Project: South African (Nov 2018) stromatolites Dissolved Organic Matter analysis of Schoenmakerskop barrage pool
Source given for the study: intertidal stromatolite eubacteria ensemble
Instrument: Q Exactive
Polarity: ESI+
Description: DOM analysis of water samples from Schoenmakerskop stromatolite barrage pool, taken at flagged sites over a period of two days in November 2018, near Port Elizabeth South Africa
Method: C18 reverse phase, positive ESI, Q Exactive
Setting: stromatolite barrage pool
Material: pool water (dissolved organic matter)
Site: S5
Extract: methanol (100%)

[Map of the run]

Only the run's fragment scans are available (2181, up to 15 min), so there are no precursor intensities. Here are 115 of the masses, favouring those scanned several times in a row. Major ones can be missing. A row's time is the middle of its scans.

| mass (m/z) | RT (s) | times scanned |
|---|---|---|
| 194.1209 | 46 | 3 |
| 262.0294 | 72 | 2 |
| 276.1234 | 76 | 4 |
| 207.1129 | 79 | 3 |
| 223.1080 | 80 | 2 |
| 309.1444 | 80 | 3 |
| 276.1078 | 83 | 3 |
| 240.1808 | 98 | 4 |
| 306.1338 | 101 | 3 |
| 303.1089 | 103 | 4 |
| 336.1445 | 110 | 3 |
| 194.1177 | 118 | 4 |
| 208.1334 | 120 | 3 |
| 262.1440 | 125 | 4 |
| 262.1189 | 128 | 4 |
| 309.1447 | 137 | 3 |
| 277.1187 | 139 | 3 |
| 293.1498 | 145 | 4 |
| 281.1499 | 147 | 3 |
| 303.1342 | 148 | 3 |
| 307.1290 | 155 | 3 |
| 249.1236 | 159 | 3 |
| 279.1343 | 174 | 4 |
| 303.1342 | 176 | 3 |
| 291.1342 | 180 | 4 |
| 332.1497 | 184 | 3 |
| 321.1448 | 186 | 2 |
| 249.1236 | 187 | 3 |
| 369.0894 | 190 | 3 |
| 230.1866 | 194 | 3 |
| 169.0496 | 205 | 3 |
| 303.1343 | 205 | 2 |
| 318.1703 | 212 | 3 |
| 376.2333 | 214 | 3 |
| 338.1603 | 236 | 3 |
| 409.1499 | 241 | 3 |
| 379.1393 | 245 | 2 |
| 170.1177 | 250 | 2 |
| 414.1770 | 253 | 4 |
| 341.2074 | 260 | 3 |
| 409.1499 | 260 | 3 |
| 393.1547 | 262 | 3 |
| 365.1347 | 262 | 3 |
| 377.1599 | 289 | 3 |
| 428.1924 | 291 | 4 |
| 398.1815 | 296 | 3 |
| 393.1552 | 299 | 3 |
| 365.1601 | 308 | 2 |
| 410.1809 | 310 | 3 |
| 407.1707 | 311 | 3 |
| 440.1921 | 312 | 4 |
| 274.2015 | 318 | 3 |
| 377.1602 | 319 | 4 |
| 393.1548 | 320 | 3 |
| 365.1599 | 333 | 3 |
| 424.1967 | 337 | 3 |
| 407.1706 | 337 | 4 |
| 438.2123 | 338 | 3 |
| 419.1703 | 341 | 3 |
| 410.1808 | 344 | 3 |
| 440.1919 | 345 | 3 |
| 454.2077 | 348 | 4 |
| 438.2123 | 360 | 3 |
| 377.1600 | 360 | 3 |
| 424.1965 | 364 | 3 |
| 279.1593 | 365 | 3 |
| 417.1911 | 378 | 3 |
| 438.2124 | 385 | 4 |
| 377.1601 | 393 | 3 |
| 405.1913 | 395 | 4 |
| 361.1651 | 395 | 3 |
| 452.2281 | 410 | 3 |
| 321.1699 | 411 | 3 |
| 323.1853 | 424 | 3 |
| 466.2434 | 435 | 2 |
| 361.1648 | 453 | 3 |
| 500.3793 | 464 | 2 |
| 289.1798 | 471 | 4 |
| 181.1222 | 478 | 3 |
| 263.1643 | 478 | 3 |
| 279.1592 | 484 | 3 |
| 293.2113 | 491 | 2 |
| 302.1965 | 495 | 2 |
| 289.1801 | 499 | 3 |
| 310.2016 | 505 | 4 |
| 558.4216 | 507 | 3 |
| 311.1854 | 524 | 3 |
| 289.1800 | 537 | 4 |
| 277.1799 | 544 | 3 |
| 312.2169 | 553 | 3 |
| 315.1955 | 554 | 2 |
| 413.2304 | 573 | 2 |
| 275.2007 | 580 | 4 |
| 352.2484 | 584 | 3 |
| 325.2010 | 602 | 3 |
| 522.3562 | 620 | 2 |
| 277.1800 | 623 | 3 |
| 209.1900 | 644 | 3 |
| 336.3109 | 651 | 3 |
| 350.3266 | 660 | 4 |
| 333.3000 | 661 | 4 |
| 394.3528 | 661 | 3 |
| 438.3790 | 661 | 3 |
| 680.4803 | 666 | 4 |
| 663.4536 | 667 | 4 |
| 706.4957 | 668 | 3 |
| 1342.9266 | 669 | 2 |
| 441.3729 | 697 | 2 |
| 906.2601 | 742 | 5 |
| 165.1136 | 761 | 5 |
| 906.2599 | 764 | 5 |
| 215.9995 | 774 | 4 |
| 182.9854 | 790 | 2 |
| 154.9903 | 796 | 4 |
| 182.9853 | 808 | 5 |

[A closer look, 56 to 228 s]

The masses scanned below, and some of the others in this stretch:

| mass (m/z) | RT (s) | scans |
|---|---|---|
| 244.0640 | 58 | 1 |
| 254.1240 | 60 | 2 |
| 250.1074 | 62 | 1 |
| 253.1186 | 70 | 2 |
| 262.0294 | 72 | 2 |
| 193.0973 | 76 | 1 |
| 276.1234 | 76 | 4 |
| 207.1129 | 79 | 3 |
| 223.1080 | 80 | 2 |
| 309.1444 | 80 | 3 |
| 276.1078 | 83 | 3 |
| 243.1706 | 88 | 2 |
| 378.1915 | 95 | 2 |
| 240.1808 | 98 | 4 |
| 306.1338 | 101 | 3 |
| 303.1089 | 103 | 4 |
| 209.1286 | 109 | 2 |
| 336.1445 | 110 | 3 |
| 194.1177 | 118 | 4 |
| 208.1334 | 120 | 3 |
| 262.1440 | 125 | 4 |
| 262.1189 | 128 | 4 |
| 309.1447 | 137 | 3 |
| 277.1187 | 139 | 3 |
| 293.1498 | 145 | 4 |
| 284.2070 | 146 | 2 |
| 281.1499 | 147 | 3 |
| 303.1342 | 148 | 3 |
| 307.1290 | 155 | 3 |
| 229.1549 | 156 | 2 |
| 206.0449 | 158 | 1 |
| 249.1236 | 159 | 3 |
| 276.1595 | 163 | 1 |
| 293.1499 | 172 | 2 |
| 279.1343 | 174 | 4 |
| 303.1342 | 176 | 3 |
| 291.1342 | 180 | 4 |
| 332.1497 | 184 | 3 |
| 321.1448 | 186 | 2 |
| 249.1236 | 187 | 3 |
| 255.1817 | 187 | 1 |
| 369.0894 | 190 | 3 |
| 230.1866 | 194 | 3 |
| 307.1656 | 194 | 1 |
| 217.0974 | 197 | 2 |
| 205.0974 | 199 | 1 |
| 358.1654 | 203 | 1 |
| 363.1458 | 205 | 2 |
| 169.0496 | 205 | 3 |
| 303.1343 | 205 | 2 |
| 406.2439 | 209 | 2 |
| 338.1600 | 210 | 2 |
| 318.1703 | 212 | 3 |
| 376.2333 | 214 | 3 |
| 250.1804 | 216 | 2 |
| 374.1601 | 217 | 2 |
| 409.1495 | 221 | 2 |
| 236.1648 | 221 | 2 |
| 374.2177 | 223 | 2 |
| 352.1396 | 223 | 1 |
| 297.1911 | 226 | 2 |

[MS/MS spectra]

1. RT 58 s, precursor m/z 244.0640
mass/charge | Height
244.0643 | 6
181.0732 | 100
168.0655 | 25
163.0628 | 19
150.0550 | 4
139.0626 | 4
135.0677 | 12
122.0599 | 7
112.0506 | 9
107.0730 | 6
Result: Ranked ion formulas (unconfirmed): C10H14NO4S+ 0.83. If right, neutral C10H13NO4S, [M+H]+. Assuming C10H14NO4S+: fragments: 168.0655 C8H10NO3+, 150.0550 C8H8NO2+, 122.0599 C7H8NO+. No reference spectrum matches.

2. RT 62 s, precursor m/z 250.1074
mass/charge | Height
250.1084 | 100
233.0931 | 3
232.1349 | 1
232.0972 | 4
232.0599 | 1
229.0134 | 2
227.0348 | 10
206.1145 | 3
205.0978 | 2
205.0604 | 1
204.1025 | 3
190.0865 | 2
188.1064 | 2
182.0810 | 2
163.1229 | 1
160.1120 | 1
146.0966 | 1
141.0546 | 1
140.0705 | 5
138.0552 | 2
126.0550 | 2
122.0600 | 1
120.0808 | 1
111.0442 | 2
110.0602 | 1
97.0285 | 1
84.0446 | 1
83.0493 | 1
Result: The ion is C13H16NO4+. This scan alone may not settle the call.
Peak formulas, by exact mass:
  83.0493 = C5H7O+
  84.0446 = C4H6NO+
  97.0285 = C5H5O2+
  110.0602 = C6H8NO+
  111.0442 = C6H7O2+
  120.0808 = C8H10N+
  122.0600 = C7H8NO+
  126.0550 = C6H8NO2+
  138.0552 = C7H8NO2+
  140.0705 = C7H10NO2+
  141.0546 = C7H9O3+
  146.0966 = C10H12N+
  160.1120 = C11H14N+ (loss of C2H2O4)
  182.0810 = C9H12NO3+ (loss of C4H4O)
  188.1064 = C12H14NO+ (loss of CH2O3)
  190.0865 = C11H12NO2+ (loss of C2H4O2)
  204.1025 = C12H14NO2+ (loss of CH2O2)
  232.0972 = C13H14NO3+ (loss of H2O)
  250.1084 = C13H16NO4+ (precursor)

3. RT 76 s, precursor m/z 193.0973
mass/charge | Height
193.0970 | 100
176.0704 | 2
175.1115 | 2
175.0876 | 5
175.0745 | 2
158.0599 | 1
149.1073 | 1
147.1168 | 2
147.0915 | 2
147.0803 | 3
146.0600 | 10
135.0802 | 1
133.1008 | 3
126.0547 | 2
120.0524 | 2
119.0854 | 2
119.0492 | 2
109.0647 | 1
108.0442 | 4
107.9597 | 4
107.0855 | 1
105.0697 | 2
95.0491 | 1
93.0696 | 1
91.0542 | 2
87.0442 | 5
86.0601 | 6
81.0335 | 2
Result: The ion is C10H13N2O2+.
Peak formulas, by exact mass:
  81.0335 = C5H5O+
  86.0601 = C4H8NO+
  87.0442 = C4H7O2+
  91.0542 = C7H7+
  93.0696 = C7H9+
  95.0491 = C6H7O+ (loss of C4H6N2O)
  105.0697 = C8H9+ (loss of C2H4N2O2)
  107.0855 = C8H11+ (loss of C2H2N2O2)
  108.0442 = C6H6NO+ (loss of C4H7NO)
  109.0647 = C7H9O+ (loss of C3H4N2O)
  119.0492 = C8H7O+ (loss of C2H6N2O)
  119.0854 = C9H11+ (loss of CH2N2O2)
  126.0547 = C6H8NO2+ (loss of C4H5N)
  146.0600 = C9H8NO+ (loss of CH5NO)
  147.0915 = C9H11N2+ (loss of CH2O2)
  149.1073 = C9H13N2+ (loss of CO2)
  158.0599 = C10H8NO+ (loss of H2O + NH3)
  176.0704 = C10H10NO2+ (loss of NH3)
  193.0970 = C10H13N2O2+ (precursor)

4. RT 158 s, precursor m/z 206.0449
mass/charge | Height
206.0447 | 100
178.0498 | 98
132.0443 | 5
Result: Likely formula C10H7NO4 ([M+H]+, ion C10H8NO4+). Class: Quinolines and derivatives.
Ranked candidates for C10H7NO4 [M+H]+:
  xanthurenic acid, O=C(O)c1cc(O)c2cccc(O)c2n1, p=26%
  none of these, p=74%
Peak formulas, by exact mass:
  132.0443 = C8H6NO+ (loss of C2H2O3)
  178.0498 = C9H8NO3+ (loss of CO)
  206.0447 = C10H8NO4+ (precursor)

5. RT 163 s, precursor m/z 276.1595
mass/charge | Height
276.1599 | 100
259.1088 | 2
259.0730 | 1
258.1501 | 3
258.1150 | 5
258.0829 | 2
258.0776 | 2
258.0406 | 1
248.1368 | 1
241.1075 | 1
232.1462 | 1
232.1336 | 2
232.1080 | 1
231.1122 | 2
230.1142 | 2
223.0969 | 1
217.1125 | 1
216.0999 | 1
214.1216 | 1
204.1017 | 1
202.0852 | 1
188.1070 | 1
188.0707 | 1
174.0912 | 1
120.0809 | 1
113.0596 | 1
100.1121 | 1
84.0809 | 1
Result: Ion formula probably C16H22NO3+.

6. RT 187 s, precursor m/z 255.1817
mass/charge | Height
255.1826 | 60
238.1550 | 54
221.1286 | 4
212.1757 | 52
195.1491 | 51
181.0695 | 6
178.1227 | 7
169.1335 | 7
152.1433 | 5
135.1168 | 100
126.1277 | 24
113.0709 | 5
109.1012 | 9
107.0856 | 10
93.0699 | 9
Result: Likely formula C12H22N4O2 ([M+H]+, ion C12H23N4O2+).
Ranked candidates for C12H22N4O2 [M+H]+:
  CC1(C)C2CCC1(C)C(NC(N)=O)C2NC(N)=O, p=28%
  CC1NC(=O)NC1CCCCC1NC(=O)NC1C (in silico), p=4%
  none of these, p=68%
Peak formulas, by exact mass:
  93.0699 = C7H9+
  107.0856 = C8H11+
  109.1012 = C8H13+
  113.0709 = C5H9N2O+
  126.1277 = C8H16N+
  135.1168 = C10H15+
  152.1433 = C10H18N+
  169.1335 = C9H17N2O+ (loss of C3H6N2O)
  178.1227 = C11H16NO+ (loss of CH7N3O)
  195.1491 = C11H19N2O+ (loss of CH4N2O)
  212.1757 = C11H22N3O+ (loss of HNCO)
  238.1550 = C12H20N3O2+ (loss of NH3)
  255.1826 = C12H23N4O2+ (precursor)

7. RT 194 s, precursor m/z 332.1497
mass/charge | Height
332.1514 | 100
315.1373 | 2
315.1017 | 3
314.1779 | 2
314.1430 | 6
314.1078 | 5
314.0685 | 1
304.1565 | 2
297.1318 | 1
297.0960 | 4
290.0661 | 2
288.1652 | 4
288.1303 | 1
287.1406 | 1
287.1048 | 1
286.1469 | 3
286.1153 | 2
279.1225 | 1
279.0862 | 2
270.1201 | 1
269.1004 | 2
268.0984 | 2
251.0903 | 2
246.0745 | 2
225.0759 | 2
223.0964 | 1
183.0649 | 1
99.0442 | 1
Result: By mass alone: 99.0442 C5H7O2+. No formula scored well. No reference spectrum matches.

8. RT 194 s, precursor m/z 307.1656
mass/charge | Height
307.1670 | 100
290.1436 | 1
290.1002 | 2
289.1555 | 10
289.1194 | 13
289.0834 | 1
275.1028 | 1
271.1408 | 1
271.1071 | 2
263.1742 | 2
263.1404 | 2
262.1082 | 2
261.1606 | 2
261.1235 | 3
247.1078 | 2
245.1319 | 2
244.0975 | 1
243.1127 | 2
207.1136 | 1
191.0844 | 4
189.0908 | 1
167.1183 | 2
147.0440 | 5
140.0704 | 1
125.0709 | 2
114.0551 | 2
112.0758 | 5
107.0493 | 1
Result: The ion is C16H23N2O4+.
Peak formulas, by exact mass:
  107.0493 = C7H7O+
  112.0758 = C6H10NO+
  114.0551 = C5H8NO2+
  125.0709 = C6H9N2O+
  140.0704 = C7H10NO2+
  147.0440 = C9H7O2+
  167.1183 = C9H15N2O+
  189.0908 = C12H13O2+
  207.1136 = C11H15N2O2+
  243.1127 = C14H15N2O2+
  244.0975 = C14H14NO3+
  247.1078 = C13H15N2O3+ (loss of C3H8O)
  261.1235 = C14H17N2O3+ (loss of C2H6O)
  261.1606 = C15H21N2O2+ (loss of CH2O2)
  262.1082 = C14H16NO4+ (loss of C2H7N)
  289.1555 = C16H21N2O3+ (loss of H2O)
  307.1670 = C16H23N2O4+ (precursor)

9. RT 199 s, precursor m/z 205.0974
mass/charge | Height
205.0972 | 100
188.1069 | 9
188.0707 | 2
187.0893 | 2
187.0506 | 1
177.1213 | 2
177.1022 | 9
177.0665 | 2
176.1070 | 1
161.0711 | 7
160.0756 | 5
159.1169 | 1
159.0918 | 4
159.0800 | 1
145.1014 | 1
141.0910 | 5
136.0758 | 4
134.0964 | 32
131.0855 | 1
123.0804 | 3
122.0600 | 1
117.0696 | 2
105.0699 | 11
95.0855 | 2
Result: The ion is C11H13N2O2+.
Peak formulas, by exact mass:
  95.0855 = C7H11+
  105.0699 = C8H9+
  117.0696 = C9H9+ (loss of C2H4N2O2)
  134.0964 = C9H12N+ (loss of C2HNO2)
  136.0758 = C8H10NO+ (loss of C3H3NO)
  159.0918 = C10H11N2+ (loss of CH2O2)
  160.0756 = C10H10NO+ (loss of CH3NO)
  161.0711 = C9H9N2O+ (loss of C2H4O)
  177.0665 = C9H9N2O2+ (loss of C2H4)
  177.1022 = C10H13N2O+ (loss of CO)
  188.0707 = C11H10NO2+ (loss of NH3)
  205.0972 = C11H13N2O2+ (precursor)

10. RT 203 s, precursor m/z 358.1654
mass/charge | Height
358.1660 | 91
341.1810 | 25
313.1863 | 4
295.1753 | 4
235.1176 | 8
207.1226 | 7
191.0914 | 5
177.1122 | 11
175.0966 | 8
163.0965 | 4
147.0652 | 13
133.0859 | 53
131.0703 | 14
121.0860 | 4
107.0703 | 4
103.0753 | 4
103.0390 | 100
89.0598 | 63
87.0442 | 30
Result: Formula only (level 4): ion C20H24NO5+; adduct uncertain.
Peak formulas, by exact mass:
  87.0442 = C4H7O2+
  103.0390 = C4H7O3+
  103.0753 = C5H11O2+
  107.0703 = C4H11O3+
  131.0703 = C6H11O3+
  147.0652 = C6H11O4+
  163.0965 = C7H15O4+
  175.0966 = C8H15O4+
  191.0914 = C8H15O5+
  358.1660 = C20H24NO5+ (precursor)

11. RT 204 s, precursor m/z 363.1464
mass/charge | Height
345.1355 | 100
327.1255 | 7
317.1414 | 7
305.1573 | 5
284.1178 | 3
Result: Mass differences fit H2O to 345.1355. Ranked ion formulas (unconfirmed): C19H24ClN2O3+ 0.35. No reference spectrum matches.

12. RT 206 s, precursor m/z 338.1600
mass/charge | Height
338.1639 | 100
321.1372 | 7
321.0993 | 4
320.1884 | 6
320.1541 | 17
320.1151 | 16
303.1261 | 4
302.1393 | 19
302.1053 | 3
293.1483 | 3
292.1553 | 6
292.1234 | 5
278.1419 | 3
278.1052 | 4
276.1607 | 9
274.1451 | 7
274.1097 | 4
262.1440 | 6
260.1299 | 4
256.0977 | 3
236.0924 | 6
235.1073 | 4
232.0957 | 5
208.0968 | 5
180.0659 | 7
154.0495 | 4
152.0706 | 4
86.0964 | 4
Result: Mass differences fit 2 H2O to 302.1393, CH2O2 to 292.1553. By mass alone: 154.0495 C7H8NO3+, 152.0706 C8H10NO2+, 86.0964 C5H12N+. No formula scored well. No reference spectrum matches.

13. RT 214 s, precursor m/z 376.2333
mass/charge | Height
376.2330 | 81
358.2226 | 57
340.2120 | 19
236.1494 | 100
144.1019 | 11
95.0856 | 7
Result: Tentatively the lipid LDGTS 8:1;O (C18H33NO7, [M+H]+).
Peak formulas, by exact mass:
  95.0856 = C7H11+
  144.1019 = C7H14NO2+
  236.1494 = C10H22NO5+
  340.2120 = C18H30NO5+ (loss of 2 H2O)
  358.2226 = C18H32NO6+ (loss of H2O)
  376.2330 = C18H34NO7+ (precursor)

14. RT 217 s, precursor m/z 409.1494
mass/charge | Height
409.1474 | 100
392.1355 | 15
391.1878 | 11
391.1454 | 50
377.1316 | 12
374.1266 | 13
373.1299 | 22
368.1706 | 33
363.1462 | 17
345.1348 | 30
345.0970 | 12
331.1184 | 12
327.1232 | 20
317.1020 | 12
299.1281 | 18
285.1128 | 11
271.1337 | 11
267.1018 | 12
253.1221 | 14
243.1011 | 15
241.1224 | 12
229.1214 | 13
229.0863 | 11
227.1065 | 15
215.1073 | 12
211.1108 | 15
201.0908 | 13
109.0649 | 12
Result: The ion is C20H25O9+. Class: Prenol lipids.
Peak formulas, by exact mass:
  109.0649 = C7H9O+
  201.0908 = C13H13O2+
  211.1108 = C15H15O+
  215.1073 = C14H15O2+
  227.1065 = C15H15O2+
  229.0863 = C14H13O3+
  229.1214 = C15H17O2+
  241.1224 = C16H17O2+
  243.1011 = C15H15O3+
  253.1221 = C17H17O2+
  267.1018 = C17H15O3+
  271.1337 = C17H19O3+
  285.1128 = C17H17O4+
  299.1281 = C18H19O4+
  317.1020 = C17H17O6+ (loss of C3H8O3)
  327.1232 = C19H19O5+
  331.1184 = C18H19O6+ (loss of C2H6O3)
  345.0970 = C18H17O7+
  409.1474 = C20H25O9+ (precursor)

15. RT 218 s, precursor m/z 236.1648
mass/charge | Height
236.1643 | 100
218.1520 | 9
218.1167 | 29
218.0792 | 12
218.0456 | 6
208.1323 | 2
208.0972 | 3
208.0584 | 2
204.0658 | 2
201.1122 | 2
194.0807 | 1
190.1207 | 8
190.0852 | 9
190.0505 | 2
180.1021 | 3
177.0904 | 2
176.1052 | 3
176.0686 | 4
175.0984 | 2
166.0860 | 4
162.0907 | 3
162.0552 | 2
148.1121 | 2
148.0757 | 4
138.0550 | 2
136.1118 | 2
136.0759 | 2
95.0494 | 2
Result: Ion formula probably C14H22NO2+.

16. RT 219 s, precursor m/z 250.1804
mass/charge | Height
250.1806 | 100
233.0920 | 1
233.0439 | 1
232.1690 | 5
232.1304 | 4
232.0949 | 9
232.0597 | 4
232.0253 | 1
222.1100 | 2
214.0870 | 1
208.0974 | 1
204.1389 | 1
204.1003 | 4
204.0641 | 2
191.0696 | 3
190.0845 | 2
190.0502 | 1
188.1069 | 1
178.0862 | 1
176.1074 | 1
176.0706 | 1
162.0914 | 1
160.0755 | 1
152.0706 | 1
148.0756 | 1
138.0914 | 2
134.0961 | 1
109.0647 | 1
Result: Ion formula probably C15H24NO2+.

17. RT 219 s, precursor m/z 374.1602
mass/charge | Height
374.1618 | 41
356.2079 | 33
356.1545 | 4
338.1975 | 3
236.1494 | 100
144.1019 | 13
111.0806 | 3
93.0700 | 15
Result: Ion formula probably C20H24NO6+. This scan alone may not settle the call.

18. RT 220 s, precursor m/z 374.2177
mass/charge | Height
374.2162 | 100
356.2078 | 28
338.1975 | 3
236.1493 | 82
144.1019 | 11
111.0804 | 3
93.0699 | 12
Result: Tentatively the lipid LDGTS 8:2;O (C18H31NO7, [M+H]+).
Peak formulas, by exact mass:
  93.0699 = C7H9+
  144.1019 = C7H14NO2+
  236.1493 = C10H22NO5+
  356.2078 = C18H30NO6+ (loss of H2O)
  374.2162 = C18H32NO7+ (precursor)

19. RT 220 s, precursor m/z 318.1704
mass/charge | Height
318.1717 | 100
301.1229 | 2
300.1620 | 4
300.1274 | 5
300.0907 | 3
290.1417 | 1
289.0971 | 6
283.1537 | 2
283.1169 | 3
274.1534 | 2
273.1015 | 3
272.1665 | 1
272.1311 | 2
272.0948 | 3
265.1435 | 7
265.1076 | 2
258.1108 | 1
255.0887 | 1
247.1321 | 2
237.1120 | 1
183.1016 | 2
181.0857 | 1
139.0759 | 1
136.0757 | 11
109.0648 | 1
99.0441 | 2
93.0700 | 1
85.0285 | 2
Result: Ion formula probably C18H24NO4+.

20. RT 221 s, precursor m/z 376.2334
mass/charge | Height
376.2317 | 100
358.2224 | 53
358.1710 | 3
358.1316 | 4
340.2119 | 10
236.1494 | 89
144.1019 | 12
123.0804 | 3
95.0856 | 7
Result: Tentatively the lipid LDGTS 8:1;O (C18H33NO7, [M+H]+).
Peak formulas, by exact mass:
  95.0856 = C7H11+
  144.1019 = C7H14NO2+
  236.1494 = C10H22NO5+
  340.2119 = C18H30NO5+ (loss of 2 H2O)
  358.2224 = C18H32NO6+ (loss of H2O)
  376.2317 = C18H34NO7+ (precursor)

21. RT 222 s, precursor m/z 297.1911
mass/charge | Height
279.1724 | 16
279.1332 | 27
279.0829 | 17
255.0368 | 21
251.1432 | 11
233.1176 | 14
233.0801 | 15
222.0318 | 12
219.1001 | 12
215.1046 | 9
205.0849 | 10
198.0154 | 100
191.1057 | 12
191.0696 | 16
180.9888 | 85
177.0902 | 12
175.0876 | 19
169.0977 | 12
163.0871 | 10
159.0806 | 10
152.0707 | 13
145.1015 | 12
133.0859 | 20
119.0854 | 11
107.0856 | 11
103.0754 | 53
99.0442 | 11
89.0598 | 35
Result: By mass alone: 152.0707 C8H10NO2+, 103.0754 C5H11O2+, 89.0598 C4H9O2+. No formula scored well. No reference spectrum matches.

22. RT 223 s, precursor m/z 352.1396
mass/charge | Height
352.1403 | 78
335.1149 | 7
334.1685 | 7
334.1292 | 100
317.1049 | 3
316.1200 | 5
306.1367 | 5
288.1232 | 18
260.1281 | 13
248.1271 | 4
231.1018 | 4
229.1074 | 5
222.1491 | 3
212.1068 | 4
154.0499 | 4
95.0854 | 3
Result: The ion is C17H22NO7+.
Peak formulas, by exact mass:
  212.1068 = C14H14NO+
  229.1074 = C11H17O5+
  260.1281 = C15H18NO3+ (loss of C2H4O4)
  288.1232 = C16H18NO4+ (loss of CH2O2 + H2O)
  334.1292 = C17H20NO6+ (loss of H2O)
  352.1403 = C17H22NO7+ (precursor)

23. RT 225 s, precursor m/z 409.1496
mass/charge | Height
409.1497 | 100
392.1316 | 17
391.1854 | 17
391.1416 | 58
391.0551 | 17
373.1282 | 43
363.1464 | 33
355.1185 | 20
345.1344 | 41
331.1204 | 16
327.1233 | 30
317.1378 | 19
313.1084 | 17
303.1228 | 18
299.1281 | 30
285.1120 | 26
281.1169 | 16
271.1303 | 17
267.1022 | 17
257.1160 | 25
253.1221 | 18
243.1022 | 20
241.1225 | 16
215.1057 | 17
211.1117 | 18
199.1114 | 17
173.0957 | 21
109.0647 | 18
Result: The ion is C20H25O9+.
Peak formulas, by exact mass:
  109.0647 = C7H9O+
  173.0957 = C12H13O+
  199.1114 = C14H15O+
  211.1117 = C15H15O+
  215.1057 = C14H15O2+
  241.1225 = C16H17O2+
  243.1022 = C15H15O3+
  253.1221 = C17H17O2+
  267.1022 = C17H15O3+
  281.1169 = C18H17O3+
  285.1120 = C17H17O4+
  299.1281 = C18H19O4+
  303.1228 = C17H19O5+
  317.1378 = C18H21O5+ (loss of C2H4O4)
  327.1233 = C19H19O5+
  355.1185 = C20H19O6+ (loss of 3 H2O)
  373.1282 = C20H21O7+ (loss of 2 H2O)
  409.1497 = C20H25O9+ (precursor)

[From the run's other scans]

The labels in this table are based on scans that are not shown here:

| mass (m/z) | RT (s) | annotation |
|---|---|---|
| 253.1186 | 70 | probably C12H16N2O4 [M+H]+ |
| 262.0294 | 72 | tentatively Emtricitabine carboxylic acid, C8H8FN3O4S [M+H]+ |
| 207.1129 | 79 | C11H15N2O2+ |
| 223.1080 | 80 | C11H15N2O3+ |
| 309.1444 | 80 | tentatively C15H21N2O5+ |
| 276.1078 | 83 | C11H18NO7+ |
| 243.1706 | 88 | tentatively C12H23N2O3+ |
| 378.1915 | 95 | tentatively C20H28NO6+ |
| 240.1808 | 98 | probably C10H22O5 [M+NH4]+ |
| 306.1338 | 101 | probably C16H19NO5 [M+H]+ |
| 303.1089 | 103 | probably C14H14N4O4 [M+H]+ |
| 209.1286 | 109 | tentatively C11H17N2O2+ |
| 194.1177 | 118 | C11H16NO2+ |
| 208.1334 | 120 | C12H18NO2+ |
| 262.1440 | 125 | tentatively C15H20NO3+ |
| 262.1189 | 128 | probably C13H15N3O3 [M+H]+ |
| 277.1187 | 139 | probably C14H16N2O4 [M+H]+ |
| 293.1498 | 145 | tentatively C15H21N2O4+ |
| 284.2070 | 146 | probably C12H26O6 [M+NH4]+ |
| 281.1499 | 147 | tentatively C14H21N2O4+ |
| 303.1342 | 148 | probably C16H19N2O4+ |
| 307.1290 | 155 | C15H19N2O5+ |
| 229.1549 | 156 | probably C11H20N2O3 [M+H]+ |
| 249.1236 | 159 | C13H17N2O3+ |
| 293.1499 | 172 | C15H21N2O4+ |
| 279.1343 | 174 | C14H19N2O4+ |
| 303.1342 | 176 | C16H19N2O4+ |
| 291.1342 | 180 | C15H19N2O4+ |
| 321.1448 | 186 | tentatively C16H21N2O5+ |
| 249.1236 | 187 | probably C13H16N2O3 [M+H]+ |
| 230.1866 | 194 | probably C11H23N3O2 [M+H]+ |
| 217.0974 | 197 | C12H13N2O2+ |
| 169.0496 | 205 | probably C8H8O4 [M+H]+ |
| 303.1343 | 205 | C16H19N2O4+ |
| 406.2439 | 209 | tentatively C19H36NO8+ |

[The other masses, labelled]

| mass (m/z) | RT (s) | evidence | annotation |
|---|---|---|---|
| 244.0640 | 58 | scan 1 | unknown |
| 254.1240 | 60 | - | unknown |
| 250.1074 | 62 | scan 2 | probably C13H16NO4+ |
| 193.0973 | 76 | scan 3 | C10H13N2O2+ |
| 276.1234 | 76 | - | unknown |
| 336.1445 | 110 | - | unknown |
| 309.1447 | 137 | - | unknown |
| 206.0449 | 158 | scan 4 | probably C10H7NO4 [M+H]+ |
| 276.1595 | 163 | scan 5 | tentatively C16H22NO3+ |
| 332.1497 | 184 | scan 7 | unknown |
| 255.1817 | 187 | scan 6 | probably C12H22N4O2 [M+H]+ |
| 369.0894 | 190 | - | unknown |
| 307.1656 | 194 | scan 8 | C16H23N2O4+ |
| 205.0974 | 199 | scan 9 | C11H13N2O2+ |
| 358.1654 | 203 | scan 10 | C20H24NO5+ |
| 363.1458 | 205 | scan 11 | unknown |
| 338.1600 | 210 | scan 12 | unknown |
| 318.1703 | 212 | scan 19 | tentatively C18H24NO4+ |
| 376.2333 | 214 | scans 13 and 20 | tentatively LDGTS 8:1;O, C18H33NO7 [M+H]+ |
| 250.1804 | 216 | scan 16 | tentatively C15H24NO2+ |
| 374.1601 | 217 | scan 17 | tentatively C20H24NO6+ |
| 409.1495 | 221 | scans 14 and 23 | C20H25O9+ |
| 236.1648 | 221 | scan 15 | tentatively C14H22NO2+ |
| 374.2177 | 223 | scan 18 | tentatively LDGTS 8:2;O, C18H31NO7 [M+H]+ |
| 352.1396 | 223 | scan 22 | C17H22NO7+ |
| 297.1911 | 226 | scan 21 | unknown |